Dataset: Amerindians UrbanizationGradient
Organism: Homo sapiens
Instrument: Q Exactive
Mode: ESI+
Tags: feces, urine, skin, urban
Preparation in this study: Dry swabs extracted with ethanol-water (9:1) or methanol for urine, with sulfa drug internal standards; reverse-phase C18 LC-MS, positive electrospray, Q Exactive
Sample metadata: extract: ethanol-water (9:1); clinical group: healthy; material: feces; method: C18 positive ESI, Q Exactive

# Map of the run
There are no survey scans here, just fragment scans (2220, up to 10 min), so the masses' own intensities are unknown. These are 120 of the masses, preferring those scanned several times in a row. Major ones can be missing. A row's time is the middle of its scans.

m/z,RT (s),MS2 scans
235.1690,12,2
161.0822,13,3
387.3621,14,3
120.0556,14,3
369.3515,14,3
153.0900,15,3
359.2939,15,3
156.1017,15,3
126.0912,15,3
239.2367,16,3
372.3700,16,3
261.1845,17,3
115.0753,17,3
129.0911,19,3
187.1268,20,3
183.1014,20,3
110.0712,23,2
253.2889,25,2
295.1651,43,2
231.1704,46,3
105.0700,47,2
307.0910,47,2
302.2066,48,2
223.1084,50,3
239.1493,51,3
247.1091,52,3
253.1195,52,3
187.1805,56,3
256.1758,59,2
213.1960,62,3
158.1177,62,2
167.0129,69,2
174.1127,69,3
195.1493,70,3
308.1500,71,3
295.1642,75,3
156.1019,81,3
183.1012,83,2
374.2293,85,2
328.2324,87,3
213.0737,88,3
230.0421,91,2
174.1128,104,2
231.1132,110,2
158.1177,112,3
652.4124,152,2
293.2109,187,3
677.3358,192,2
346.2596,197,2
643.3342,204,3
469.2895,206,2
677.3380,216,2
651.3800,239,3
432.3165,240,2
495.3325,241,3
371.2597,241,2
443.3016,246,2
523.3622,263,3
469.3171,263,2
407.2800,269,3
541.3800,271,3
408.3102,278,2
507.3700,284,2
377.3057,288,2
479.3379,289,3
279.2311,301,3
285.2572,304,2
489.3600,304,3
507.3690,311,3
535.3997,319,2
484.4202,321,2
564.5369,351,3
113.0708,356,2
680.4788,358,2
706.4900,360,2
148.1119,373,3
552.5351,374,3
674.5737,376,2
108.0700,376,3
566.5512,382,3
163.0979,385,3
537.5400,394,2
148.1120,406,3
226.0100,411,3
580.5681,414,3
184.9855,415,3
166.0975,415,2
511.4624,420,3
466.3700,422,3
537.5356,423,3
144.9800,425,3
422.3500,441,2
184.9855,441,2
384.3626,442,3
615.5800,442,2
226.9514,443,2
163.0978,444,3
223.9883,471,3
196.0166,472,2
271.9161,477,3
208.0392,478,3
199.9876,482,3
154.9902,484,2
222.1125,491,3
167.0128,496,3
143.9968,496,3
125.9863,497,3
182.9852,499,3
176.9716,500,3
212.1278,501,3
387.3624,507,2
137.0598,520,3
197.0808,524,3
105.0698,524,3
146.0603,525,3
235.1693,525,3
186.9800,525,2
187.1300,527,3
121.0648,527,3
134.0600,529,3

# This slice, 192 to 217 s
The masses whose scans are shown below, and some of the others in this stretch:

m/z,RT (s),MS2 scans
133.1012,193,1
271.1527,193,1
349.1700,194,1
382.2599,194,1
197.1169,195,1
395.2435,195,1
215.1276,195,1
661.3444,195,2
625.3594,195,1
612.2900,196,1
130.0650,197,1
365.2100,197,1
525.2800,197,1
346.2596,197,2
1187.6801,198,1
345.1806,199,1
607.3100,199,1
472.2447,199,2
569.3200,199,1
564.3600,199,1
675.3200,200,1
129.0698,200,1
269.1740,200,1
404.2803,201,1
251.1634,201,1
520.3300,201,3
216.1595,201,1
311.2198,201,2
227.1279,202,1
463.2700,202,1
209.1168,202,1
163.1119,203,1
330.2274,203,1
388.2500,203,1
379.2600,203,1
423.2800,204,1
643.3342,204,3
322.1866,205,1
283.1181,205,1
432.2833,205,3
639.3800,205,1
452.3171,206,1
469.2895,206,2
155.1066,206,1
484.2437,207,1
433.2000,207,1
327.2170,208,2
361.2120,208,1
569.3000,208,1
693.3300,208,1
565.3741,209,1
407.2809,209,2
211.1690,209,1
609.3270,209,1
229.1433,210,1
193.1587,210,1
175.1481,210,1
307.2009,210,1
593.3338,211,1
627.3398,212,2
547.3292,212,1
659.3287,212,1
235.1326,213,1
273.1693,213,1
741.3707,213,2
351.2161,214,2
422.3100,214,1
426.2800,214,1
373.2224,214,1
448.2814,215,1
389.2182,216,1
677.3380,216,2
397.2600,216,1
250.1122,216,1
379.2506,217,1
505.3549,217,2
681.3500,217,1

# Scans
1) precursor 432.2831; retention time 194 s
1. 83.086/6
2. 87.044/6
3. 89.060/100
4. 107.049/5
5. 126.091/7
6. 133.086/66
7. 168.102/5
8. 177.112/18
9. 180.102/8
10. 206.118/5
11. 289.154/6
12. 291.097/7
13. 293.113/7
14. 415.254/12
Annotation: Likely Nonaethylene glycol, OCCOCCOCCOCCOCCOCCOCCOCCOCCO (C18H38O10, [M+NH4]+). (p = 0.83). Class: Organooxygen compounds.
Chance of each structure for C18H38O10 [M+NH4]+:
83% Nonaethylene glycol, OCCOCCOCCOCCOCCOCCOCCOCCOCCO
17% other
Annotated peaks:
m/z 415.254 C18H39O10+
m/z 206.118 C12H16NO2+
m/z 180.102 C10H14NO2+
m/z 177.112 C8H17O4+ (piece *CCOCCOCCOCCO)
m/z 168.102 C9H14NO2+
m/z 133.086 C6H13O3+ (piece *CCOCCOCCO)
m/z 107.049 C7H7O+
m/z 89.060 C4H9O2+ (piece *CCOCCO)
m/z 87.044 C4H7O2+
m/z 83.086 C6H11+

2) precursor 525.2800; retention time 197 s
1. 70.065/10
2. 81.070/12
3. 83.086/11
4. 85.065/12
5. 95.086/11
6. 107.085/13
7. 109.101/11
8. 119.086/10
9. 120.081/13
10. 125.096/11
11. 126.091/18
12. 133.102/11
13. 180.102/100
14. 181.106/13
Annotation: Tentative formulas, best first: C26H41N2O9+ 0.14. By mass alone: 133.102 C10H13+, 120.081 C8H10N+, 119.086 C9H11+, 109.101 C8H13+, 107.085 C8H11+, 95.086 C7H11+, 83.086 C6H11+, 81.070 C6H9+, 70.065 C4H8N+.

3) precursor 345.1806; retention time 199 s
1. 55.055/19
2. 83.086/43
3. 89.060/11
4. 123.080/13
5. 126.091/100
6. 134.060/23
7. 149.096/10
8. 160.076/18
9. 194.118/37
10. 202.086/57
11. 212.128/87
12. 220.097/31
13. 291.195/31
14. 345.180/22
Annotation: Likely formula C19H24N2O4 ([M+H]+, ion C19H25N2O4+). (p = 0.90).
Annotated peaks:
m/z 345.180 C19H25N2O4+ precursor
m/z 220.097 C12H14NO3+
m/z 212.128 C11H18NO3+
m/z 202.086 C12H12NO2+
m/z 194.118 C11H16NO2+
m/z 160.076 C10H10NO+
m/z 149.096 C10H13O+
m/z 134.060 C8H8NO+
m/z 126.091 C7H12NO+
m/z 123.080 C8H11O+
m/z 83.086 C6H11+
m/z 55.055 C4H7+

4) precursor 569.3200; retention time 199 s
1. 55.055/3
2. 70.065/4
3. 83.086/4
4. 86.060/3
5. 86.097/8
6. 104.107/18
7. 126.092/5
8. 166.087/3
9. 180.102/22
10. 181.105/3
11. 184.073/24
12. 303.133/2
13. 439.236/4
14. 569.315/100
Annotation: By mass alone: 126.092 C7H12NO+, 104.107 C5H14NO+, 86.097 C5H12N+, 86.060 C4H8NO+, 83.086 C6H11+, 70.065 C4H8N+, 55.055 C4H7+. Possible markers: 104.107 (choline).

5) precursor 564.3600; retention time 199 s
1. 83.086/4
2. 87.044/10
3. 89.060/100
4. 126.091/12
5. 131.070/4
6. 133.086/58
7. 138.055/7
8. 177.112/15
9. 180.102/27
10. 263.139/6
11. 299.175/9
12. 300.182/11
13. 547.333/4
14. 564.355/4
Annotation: Composition C24H54NO13+; not identified further. (p = 1.00). Class: Organooxygen compounds.
Annotated peaks:
m/z 564.355 C24H54NO13+ precursor
m/z 547.333 C24H51O13+
m/z 300.182 C15H26NO5+
m/z 180.102 C10H14NO2+
m/z 177.112 C8H17O4+
m/z 133.086 C6H13O3+
m/z 89.060 C4H9O2+
m/z 87.044 C4H7O2+

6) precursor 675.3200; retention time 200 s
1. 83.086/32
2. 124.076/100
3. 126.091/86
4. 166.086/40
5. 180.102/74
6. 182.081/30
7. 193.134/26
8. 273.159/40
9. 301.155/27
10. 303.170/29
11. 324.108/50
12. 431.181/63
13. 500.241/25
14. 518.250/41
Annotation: By mass alone: 83.086 C6H11+.

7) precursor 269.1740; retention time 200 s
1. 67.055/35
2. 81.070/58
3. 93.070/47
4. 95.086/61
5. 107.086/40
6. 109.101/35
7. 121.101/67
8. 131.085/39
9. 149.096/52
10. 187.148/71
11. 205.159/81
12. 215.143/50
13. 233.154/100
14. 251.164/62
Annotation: Composition C15H25O4+; not identified further. (p = 1.00).
Annotated peaks:
m/z 251.164 C15H23O3+
m/z 233.154 C15H21O2+
m/z 215.143 C15H19O+
m/z 205.159 C14H21O+
m/z 187.148 C14H19+
m/z 149.096 C10H13O+
m/z 131.085 C10H11+
m/z 109.101 C8H13+
m/z 107.086 C8H11+
m/z 95.086 C7H11+
m/z 93.070 C7H9+
m/z 81.070 C6H9+
m/z 67.055 C5H7+

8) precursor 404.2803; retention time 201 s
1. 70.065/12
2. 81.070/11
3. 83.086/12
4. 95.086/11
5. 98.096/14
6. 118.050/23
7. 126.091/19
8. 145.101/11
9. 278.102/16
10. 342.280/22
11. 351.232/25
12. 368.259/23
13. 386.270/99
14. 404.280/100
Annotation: Likely formula C24H37NO4 ([M+H]+, ion C24H38NO4+). (p = 0.82).
Chance of each structure for C24H37NO4 [M+H]+:
20% CC(CCC(=O)O)C1CCC2C3CCC4CC(=O)CCC4(C)C3CC(=O)NC12C
6% CC(CCC(N)=O)C1CCC2C3C(=O)CC4CC(O)CCC4(C)C3CC(=O)C12C (in silico)
6% CCC1CCCCC(C)C(=O)C2=CC3C4CCCC4C(N)C(O)C3C2CC(=O)O1
5% CNC1CCC2(C)C(CCC3C2CC(O)C2(C)C(C4=CC(=O)OC4)CCC32O)C1
63% other
Annotated peaks:
m/z 404.280 C24H38NO4+ precursor
m/z 386.270 C24H36NO3+
m/z 368.259 C24H34NO2+
m/z 351.232 C24H31O2+
m/z 342.280 C23H36NO+
m/z 145.101 C11H13+
m/z 126.091 C7H12NO+
m/z 118.050 C4H8NO3+
m/z 98.096 C6H12N+
m/z 95.086 C7H11+
m/z 83.086 C6H11+
m/z 81.070 C6H9+
m/z 70.065 C4H8N+

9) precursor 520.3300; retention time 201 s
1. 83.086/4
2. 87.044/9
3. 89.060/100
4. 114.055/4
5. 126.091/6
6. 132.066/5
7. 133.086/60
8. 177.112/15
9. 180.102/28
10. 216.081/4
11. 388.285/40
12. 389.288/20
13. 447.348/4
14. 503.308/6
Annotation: Tentative composition C22H50NO12+. (p = 0.82). Class: Organooxygen compounds.
Annotated peaks:
m/z 503.308 C22H47O12+
m/z 180.102 C10H14NO2+
m/z 177.112 C8H17O4+
m/z 133.086 C6H13O3+
m/z 89.060 C4H9O2+
m/z 87.044 C4H7O2+

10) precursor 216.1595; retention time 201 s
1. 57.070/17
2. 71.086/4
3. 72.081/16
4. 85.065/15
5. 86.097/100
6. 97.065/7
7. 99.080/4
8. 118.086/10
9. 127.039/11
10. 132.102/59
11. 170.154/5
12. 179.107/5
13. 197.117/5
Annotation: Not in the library, but it fragments like Leu-C7:0 (CCCCCCC(=O)NC(CC(C)C)C(=O)O) offset by -28.0313 = -C2H4. 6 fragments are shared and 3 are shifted. That gives C11H21NO3 ([M+H]+). The scaffold is a hypothesis.
Annotated peaks:
m/z 170.154 C10H20NO+
m/z 132.102 C6H14NO2+
m/z 86.097 C5H12N+
m/z 85.065 C5H9O+
m/z 57.070 C4H9+

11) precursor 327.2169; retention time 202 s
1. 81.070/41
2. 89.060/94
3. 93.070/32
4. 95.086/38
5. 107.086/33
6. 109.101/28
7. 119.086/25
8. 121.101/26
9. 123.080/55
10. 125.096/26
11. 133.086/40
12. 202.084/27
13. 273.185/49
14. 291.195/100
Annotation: Composition C18H31O5+; not identified further. (p = 1.00).
Annotated peaks:
m/z 291.195 C18H27O3+
m/z 273.185 C18H25O2+
m/z 125.096 C8H13O+
m/z 123.080 C8H11O+
m/z 119.086 C9H11+
m/z 109.101 C8H13+
m/z 107.086 C8H11+
m/z 95.086 C7H11+
m/z 93.070 C7H9+
m/z 81.070 C6H9+

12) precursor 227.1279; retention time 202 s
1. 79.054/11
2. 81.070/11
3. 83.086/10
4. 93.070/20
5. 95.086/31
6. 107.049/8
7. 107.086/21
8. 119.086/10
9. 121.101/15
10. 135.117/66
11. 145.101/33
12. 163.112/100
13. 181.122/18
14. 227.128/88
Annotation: Composition C12H19O4+; not identified further. (p = 1.00).
Annotated peaks:
m/z 227.128 C12H19O4+ precursor
m/z 181.122 C11H17O2+
m/z 163.112 C11H15O+
m/z 145.101 C11H13+
m/z 135.117 C10H15+
m/z 119.086 C9H11+
m/z 107.086 C8H11+
m/z 107.049 C7H7O+
m/z 95.086 C7H11+
m/z 93.070 C7H9+
m/z 83.086 C6H11+
m/z 81.070 C6H9+
m/z 79.054 C6H7+

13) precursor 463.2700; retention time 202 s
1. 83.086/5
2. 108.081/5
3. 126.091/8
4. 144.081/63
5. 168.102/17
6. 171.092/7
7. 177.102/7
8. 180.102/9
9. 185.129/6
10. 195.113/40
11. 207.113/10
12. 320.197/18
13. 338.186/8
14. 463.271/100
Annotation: Tentative composition C26H39O7+. This scan alone may not settle the call. Much of the strong signal is not assigned to this ion.

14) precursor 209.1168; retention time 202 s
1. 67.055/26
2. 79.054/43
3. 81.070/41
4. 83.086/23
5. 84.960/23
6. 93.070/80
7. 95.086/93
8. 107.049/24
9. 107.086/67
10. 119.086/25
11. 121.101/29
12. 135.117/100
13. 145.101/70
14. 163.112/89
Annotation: Composition C12H17O3+; not identified further. (p = 1.00).
Annotated peaks:
m/z 163.112 C11H15O+
m/z 145.101 C11H13+
m/z 135.117 C10H15+
m/z 119.086 C9H11+
m/z 107.086 C8H11+
m/z 107.049 C7H7O+
m/z 95.086 C7H11+
m/z 93.070 C7H9+
m/z 83.086 C6H11+
m/z 81.070 C6H9+
m/z 79.054 C6H7+
m/z 67.055 C5H7+

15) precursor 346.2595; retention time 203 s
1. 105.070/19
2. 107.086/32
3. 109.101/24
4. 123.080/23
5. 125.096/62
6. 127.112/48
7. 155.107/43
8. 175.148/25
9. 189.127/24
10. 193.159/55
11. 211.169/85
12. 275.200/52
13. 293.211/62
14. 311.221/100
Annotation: Likely formula C18H32O5 ([M+NH4]+, ion C18H36NO5+). (p = 0.91).
Annotated peaks:
m/z 311.221 C18H31O4+
m/z 293.211 C18H29O3+
m/z 275.200 C18H27O2+
m/z 211.169 C13H23O2+
m/z 189.127 C13H17O+
m/z 175.148 C13H19+
m/z 155.107 C9H15O2+
m/z 127.112 C8H15O+
m/z 125.096 C8H13O+
m/z 123.080 C8H11O+
m/z 109.101 C8H13+
m/z 107.086 C8H11+
m/z 105.070 C8H9+

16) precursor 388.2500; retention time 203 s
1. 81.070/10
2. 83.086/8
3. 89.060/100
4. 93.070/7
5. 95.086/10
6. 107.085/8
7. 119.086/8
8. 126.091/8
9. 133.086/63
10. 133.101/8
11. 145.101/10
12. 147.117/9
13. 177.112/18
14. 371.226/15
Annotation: Tentative formulas, best first: C20H38NO4S+ 0.76. If C20H38NO4S+: peaks explained: 371.226 C20H35O4S+, 147.117 C11H15+, 145.101 C11H13+, 133.101 C10H13+, 126.091 C7H12NO+, 119.086 C9H11+, 107.085 C8H11+, 95.086 C7H11+, 93.070 C7H9+, 83.086 C6H11+, 81.070 C6H9+.

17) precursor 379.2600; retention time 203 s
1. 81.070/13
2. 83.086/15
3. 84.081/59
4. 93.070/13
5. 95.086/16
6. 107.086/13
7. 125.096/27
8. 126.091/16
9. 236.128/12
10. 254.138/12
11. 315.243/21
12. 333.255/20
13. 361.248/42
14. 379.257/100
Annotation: Tentative composition C21H35N2O4+. (p = 0.79).
Annotated peaks:
m/z 379.257 C21H35N2O4+ precursor
m/z 361.248 C21H33N2O3+
m/z 333.255 C20H33N2O2+
m/z 315.243 C20H31N2O+
m/z 254.138 C13H20NO4+
m/z 236.128 C13H18NO3+
m/z 126.091 C7H12NO+
m/z 125.096 C8H13O+
m/z 107.086 C8H11+
m/z 95.086 C7H11+
m/z 93.070 C7H9+
m/z 84.081 C5H10N+
m/z 83.086 C6H11+
m/z 81.070 C6H9+

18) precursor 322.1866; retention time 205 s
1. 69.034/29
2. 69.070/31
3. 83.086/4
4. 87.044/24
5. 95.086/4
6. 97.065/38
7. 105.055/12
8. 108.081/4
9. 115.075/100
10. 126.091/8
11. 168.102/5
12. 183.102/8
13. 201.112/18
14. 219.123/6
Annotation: Likely formula C14H24O7 ([M+NH4]+, ion C14H28NO7+). (p = 0.96).
Annotated peaks:
m/z 219.123 C10H19O5+
m/z 201.112 C10H17O4+
m/z 168.102 C9H14NO2+
m/z 115.075 C6H11O2+
m/z 105.055 C4H9O3+
m/z 97.065 C6H9O+
m/z 87.044 C4H7O2+
m/z 83.086 C6H11+
m/z 69.070 C5H9+
m/z 69.034 C4H5O+

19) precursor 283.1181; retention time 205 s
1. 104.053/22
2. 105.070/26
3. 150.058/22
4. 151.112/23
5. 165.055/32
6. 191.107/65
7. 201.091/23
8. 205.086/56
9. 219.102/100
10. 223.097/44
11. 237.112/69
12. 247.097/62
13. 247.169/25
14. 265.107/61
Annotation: Likely formula C14H18O6 ([M+H]+, ion C14H19O6+). (p = 0.92).
Annotated peaks:
m/z 265.107 C14H17O5+
m/z 247.097 C14H15O4+
m/z 237.112 C13H17O4+
m/z 223.097 C12H15O4+
m/z 219.102 C13H15O3+
m/z 205.086 C12H13O3+
m/z 201.091 C13H13O2+
m/z 191.107 C12H15O2+
m/z 165.055 C9H9O3+
m/z 151.112 C10H15O+
m/z 105.070 C8H9+

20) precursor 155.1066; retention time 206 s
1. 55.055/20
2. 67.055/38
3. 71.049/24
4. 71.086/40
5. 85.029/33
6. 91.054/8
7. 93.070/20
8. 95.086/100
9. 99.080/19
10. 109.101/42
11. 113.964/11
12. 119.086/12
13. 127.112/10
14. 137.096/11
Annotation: Composition C9H15O2+; not identified further. (p = 1.00).
Annotated peaks:
m/z 137.096 C9H13O+
m/z 127.112 C8H15O+
m/z 119.086 C9H11+
m/z 109.101 C8H13+
m/z 99.080 C6H11O+
m/z 95.086 C7H11+
m/z 93.070 C7H9+
m/z 91.054 C7H7+
m/z 85.029 C4H5O2+
m/z 71.086 C5H11+
m/z 71.049 C4H7O+
m/z 67.055 C5H7+
m/z 55.055 C4H7+

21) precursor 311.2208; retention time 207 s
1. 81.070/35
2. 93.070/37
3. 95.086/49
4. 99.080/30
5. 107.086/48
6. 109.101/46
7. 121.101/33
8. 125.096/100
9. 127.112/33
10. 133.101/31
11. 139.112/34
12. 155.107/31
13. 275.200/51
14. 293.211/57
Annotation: Composition C18H31O4+; not identified further. (p = 1.00).
Annotated peaks:
m/z 293.211 C18H29O3+
m/z 275.200 C18H27O2+
m/z 155.107 C9H15O2+
m/z 139.112 C9H15O+
m/z 133.101 C10H13+
m/z 127.112 C8H15O+
m/z 125.096 C8H13O+
m/z 109.101 C8H13+
m/z 107.086 C8H11+
m/z 99.080 C6H11O+
m/z 95.086 C7H11+
m/z 93.070 C7H9+
m/z 81.070 C6H9+

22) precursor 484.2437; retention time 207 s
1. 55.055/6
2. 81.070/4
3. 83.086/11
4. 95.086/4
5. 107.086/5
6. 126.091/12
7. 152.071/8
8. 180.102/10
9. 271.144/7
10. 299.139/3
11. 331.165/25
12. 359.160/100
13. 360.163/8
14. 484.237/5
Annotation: Composition C26H34N3O6+; not identified further. (p = 0.98). Class: Tetrapyrroles and derivatives.
Annotated peaks:
m/z 359.160 C19H23N2O5+
m/z 331.165 C18H23N2O4+
m/z 271.144 C16H19N2O2+
m/z 180.102 C10H14NO2+
m/z 152.071 C8H10NO2+
m/z 126.091 C7H12NO+
m/z 107.086 C8H11+
m/z 83.086 C6H11+
m/z 55.055 C4H7+

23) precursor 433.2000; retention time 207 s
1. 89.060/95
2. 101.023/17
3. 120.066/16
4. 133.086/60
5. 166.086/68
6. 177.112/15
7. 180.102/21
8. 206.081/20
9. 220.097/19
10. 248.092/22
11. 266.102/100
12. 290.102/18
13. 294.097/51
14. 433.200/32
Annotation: Composition C22H29N2O7+; not identified further. (p = 0.98).
Annotated peaks:
m/z 433.200 C22H29N2O7+ precursor
m/z 294.097 C14H16NO6+
m/z 290.102 C15H16NO5+
m/z 266.102 C13H16NO5+
m/z 248.092 C13H14NO4+
m/z 220.097 C12H14NO3+
m/z 206.081 C11H12NO3+
m/z 180.102 C10H14NO2+
m/z 177.112 C8H17O4+
m/z 166.086 C9H12NO2+
m/z 133.086 C6H13O3+
m/z 120.066 C4H10NO3+
m/z 101.023 C4H5O3+
m/z 89.060 C4H9O2+

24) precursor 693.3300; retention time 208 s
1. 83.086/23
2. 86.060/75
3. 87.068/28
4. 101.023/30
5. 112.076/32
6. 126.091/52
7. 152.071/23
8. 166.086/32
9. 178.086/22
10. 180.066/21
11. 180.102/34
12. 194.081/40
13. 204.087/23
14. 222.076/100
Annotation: By mass alone: 101.023 C4H5O3+, 86.060 C4H8NO+, 83.086 C6H11+.

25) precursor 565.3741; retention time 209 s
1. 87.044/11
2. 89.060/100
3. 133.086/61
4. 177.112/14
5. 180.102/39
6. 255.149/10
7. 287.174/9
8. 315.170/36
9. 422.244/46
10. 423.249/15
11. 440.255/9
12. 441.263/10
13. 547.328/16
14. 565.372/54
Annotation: By mass alone: 89.060 C4H9O2+, 87.044 C4H7O2+. Possible markers: 89.060 (polyethylene glycol unit).

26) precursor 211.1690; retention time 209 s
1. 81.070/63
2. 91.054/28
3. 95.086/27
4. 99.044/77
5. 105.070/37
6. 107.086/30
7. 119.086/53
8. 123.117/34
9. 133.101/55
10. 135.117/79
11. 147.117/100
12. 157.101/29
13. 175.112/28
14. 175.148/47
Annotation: Likely formula C13H22O2 ([M+H]+, ion C13H23O2+). (p = 0.90).
Annotated peaks:
m/z 175.148 C13H19+
m/z 147.117 C11H15+
m/z 135.117 C10H15+
m/z 133.101 C10H13+
m/z 123.117 C9H15+
m/z 107.086 C8H11+
m/z 105.070 C8H9+
m/z 99.044 C5H7O2+
m/z 95.086 C7H11+
m/z 91.054 C7H7+
m/z 81.070 C6H9+

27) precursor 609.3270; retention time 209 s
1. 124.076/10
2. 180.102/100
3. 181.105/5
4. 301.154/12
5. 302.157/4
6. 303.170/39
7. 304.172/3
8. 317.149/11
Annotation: Tentative composition C33H45N4O7+. (p = 0.87). Class: Tetrapyrroles and derivatives.
Annotated peaks:
m/z 317.149 C17H21N2O4+
m/z 303.170 C17H23N2O3+
m/z 301.154 C17H21N2O3+
m/z 180.102 C10H14NO2+
m/z 124.076 C7H10NO+

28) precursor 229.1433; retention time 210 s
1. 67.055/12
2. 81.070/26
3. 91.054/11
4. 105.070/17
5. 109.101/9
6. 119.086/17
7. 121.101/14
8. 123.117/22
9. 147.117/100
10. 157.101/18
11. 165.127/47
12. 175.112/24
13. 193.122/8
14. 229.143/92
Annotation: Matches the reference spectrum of FA 12:2;O2: C12H20O4, ion [M+H]+. The places of the oxygens and of any double bond are not determined. Compound class: fatty acid.
Annotated peaks:
m/z 229.143 C12H21O4+ precursor
m/z 193.122 C12H17O2+
m/z 175.112 C12H15O+
m/z 165.127 C11H17O+
m/z 157.101 C12H13+
m/z 147.117 C11H15+
m/z 123.117 C9H15+
m/z 119.086 C9H11+
m/z 109.101 C8H13+
m/z 105.070 C8H9+
m/z 91.054 C7H7+
m/z 81.070 C6H9+
m/z 67.055 C5H7+

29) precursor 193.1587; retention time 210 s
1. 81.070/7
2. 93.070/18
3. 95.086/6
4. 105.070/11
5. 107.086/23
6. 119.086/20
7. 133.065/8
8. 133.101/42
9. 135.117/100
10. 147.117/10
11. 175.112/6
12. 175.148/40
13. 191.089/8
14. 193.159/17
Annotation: Appears at about the same time as scan 26, and the two masses fit one molecule, C13H22O2, as [M+H]+ there and [M+H-H2O]+ here. That would make the ion C13H21O+.
Annotated peaks:
m/z 193.159 C13H21O+ precursor
m/z 175.148 C13H19+
m/z 147.117 C11H15+
m/z 135.117 C10H15+
m/z 133.101 C10H13+
m/z 119.086 C9H11+
m/z 107.086 C8H11+
m/z 105.070 C8H9+
m/z 95.086 C7H11+
m/z 93.070 C7H9+
m/z 81.070 C6H9+

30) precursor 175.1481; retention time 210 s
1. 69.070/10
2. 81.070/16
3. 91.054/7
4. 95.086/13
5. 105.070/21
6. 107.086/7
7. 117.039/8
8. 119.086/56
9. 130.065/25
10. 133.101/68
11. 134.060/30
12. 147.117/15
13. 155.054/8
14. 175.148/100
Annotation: Comes out with scan 26, and together they fit one molecule, C13H22O2, as [M+H]+ there and [M+H-2H2O]+ here. So this ion is probably C13H19+.
Annotated peaks:
m/z 175.148 C13H19+ precursor
m/z 147.117 C11H15+
m/z 133.101 C10H13+
m/z 119.086 C9H11+
m/z 107.086 C8H11+
m/z 105.070 C8H9+
m/z 95.086 C7H11+
m/z 91.054 C7H7+
m/z 81.070 C6H9+
m/z 69.070 C5H9+

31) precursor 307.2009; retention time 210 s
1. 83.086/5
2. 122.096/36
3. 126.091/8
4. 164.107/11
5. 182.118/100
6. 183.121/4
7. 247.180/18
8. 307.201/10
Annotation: Tentative composition C17H27N2O3+. (p = 0.51).
Annotated peaks:
m/z 307.201 C17H27N2O3+ precursor
m/z 247.180 C15H23N2O+
m/z 182.118 C10H16NO2+
m/z 164.107 C10H14NO+
m/z 126.091 C7H12NO+
m/z 122.096 C8H12N+
m/z 83.086 C6H11+

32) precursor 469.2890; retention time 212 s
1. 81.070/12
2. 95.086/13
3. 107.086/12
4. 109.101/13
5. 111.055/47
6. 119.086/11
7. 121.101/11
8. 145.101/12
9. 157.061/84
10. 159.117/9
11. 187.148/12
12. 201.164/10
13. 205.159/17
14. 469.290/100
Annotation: By mass alone: 159.117 C12H15+, 145.101 C11H13+, 119.086 C9H11+, 111.055 C5H7N2O+, 109.101 C8H13+, 107.086 C8H11+, 95.086 C7H11+, 81.070 C6H9+.

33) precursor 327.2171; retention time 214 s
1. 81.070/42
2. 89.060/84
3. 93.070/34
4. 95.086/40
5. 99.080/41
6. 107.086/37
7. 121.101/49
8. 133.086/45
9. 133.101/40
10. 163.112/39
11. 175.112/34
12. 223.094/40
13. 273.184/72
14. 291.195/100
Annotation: Likely formula C18H30O5 ([M+H]+, ion C18H31O5+). (p = 0.73).
Annotated peaks:
m/z 291.195 C18H27O3+
m/z 273.184 C18H25O2+
m/z 175.112 C12H15O+
m/z 163.112 C11H15O+
m/z 133.101 C10H13+
m/z 107.086 C8H11+
m/z 99.080 C6H11O+
m/z 95.086 C7H11+
m/z 93.070 C7H9+
m/z 81.070 C6H9+

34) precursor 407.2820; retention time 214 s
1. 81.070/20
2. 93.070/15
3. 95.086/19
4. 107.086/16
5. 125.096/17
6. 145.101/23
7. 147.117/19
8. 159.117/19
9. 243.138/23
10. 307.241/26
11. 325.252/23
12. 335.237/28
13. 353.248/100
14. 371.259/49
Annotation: Tentative: 3-alpha-7-beta-12-keto (C24H38O5, [M+H]+), CC(CCC(=O)O)C1CCC2C3C(O)CC4CC(O)CCC4(C)C3CC(=O)C12C, or a close isomer. (Lipids and lipid-like molecules / Steroids and steroid derivatives).
Annotated peaks:
m/z 371.259 C24H35O3+
m/z 353.248 C24H33O2+
m/z 335.237 C24H31O+
m/z 325.252 C23H33O+
m/z 307.241 C23H31+
m/z 159.117 C12H15+
m/z 147.117 C11H15+
m/z 145.101 C11H13+
m/z 107.086 C8H11+
m/z 95.086 C7H11+
m/z 93.070 C7H9+
m/z 81.070 C6H9+

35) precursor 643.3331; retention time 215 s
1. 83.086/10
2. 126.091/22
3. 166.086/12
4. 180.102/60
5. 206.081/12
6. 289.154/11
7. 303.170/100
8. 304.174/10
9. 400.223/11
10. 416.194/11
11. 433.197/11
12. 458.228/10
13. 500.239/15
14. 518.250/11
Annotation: Tentative composition C28H47N6O11+. This spectrum alone may not be enough to confirm it. (p = 0.59).
Annotated peaks:
m/z 518.250 C26H36N3O8+
m/z 500.239 C26H34N3O7+
m/z 433.197 C22H29N2O7+
m/z 400.223 C22H30N3O4+
m/z 303.170 C17H23N2O3+
m/z 289.154 C16H21N2O3+
m/z 206.081 C11H12NO3+
m/z 180.102 C10H14NO2+
m/z 166.086 C9H12NO2+
m/z 126.091 C7H12NO+
m/z 83.086 C6H11+

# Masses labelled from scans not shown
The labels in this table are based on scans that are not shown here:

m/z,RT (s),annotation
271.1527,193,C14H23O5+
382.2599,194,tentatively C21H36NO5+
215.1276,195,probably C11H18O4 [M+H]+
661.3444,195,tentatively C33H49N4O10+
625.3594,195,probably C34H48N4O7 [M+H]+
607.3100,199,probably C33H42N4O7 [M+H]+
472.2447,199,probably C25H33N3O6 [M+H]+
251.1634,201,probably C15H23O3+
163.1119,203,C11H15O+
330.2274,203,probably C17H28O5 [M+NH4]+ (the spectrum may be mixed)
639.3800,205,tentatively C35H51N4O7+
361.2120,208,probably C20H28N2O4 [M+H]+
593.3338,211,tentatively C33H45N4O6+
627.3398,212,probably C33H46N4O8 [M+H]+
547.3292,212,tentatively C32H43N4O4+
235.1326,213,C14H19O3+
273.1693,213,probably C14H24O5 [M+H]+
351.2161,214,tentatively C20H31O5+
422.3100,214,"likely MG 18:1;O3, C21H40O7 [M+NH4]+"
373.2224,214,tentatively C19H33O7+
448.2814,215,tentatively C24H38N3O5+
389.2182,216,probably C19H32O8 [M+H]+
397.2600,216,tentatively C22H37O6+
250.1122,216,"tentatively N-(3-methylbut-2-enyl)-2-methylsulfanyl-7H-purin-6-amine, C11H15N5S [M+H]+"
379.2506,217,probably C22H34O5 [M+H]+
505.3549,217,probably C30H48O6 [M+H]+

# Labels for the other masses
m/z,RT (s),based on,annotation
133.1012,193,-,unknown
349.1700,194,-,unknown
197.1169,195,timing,probably [M+H-H2O]+ of the molecule that gives 215.1276 (C11H18O4)
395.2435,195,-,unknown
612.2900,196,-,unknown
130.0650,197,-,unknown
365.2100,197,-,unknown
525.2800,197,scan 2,unknown
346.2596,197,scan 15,probably C18H32O5 [M+NH4]+
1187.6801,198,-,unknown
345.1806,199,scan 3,probably C19H24N2O4 [M+H]+
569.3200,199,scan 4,unknown
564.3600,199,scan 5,C24H54NO13+
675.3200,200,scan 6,unknown
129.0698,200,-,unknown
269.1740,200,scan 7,C15H25O4+
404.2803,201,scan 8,probably C24H37NO4 [M+H]+
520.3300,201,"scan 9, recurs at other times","tentatively C22H50NO12+ (perhaps background, or a peak's tail)"
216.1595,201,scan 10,probably C11H21NO3 [M+H]+
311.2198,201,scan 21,C18H31O4+
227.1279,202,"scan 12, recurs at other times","C12H19O4+ (perhaps background, or a peak's tail)"
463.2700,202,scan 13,tentatively C26H39O7+ (the spectrum may be mixed)
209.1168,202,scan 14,C12H17O3+
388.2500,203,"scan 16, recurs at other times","unknown (perhaps background, or a peak's tail)"
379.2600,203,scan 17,tentatively C21H35N2O4+
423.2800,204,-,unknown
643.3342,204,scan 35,tentatively C28H47N6O11+
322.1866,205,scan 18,probably C14H24O7 [M+NH4]+
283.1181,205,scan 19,probably C14H18O6 [M+H]+
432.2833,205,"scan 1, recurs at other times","likely Nonaethylene glycol, C18H38O10 [M+NH4]+, usually a lab contaminant (perhaps background, or a peak's tail)"
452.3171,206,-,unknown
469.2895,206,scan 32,unknown
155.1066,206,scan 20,C9H15O2+
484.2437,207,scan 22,C26H34N3O6+
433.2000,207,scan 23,C22H29N2O7+
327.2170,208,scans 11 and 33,probably C18H30O5 [M+H]+
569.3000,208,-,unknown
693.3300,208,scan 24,unknown
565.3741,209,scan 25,unknown
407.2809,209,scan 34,"tentatively 3-alpha-7-beta-12-keto or an isomer, C24H38O5 [M+H]+"
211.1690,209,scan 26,probably C13H22O2 [M+H]+
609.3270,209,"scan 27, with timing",probably [M+H-H2O]+ of the molecule that gives 627.3398 (C33H46N4O8)
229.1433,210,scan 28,"putatively FA 12:2;O2, C12H20O4 [M+H]+"
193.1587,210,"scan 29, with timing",probably [M+H-H2O]+ of the molecule that gives 211.1690 (C13H22O2)
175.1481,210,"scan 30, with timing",probably [M+H-2H2O]+ of the molecule that gives 211.1690 (C13H22O2)
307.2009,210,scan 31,tentatively C17H27N2O3+
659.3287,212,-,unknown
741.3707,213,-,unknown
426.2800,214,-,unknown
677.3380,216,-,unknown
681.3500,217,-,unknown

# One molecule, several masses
- At 195 s, 2 masses probably come from one molecule, C11H18O4: 215.1276 [M+H]+ and 197.1169 [M+H-H2O]+.
- At 209 s, 3 masses probably come from one molecule, C13H22O2: 211.1690 [M+H]+, 193.1587 [M+H-H2O]+ and 175.1481 [M+H-2H2O]+.
- At 212 s, 2 masses probably come from one molecule, C33H46N4O8: 627.3398 [M+H]+ and 609.3270 [M+H-H2O]+.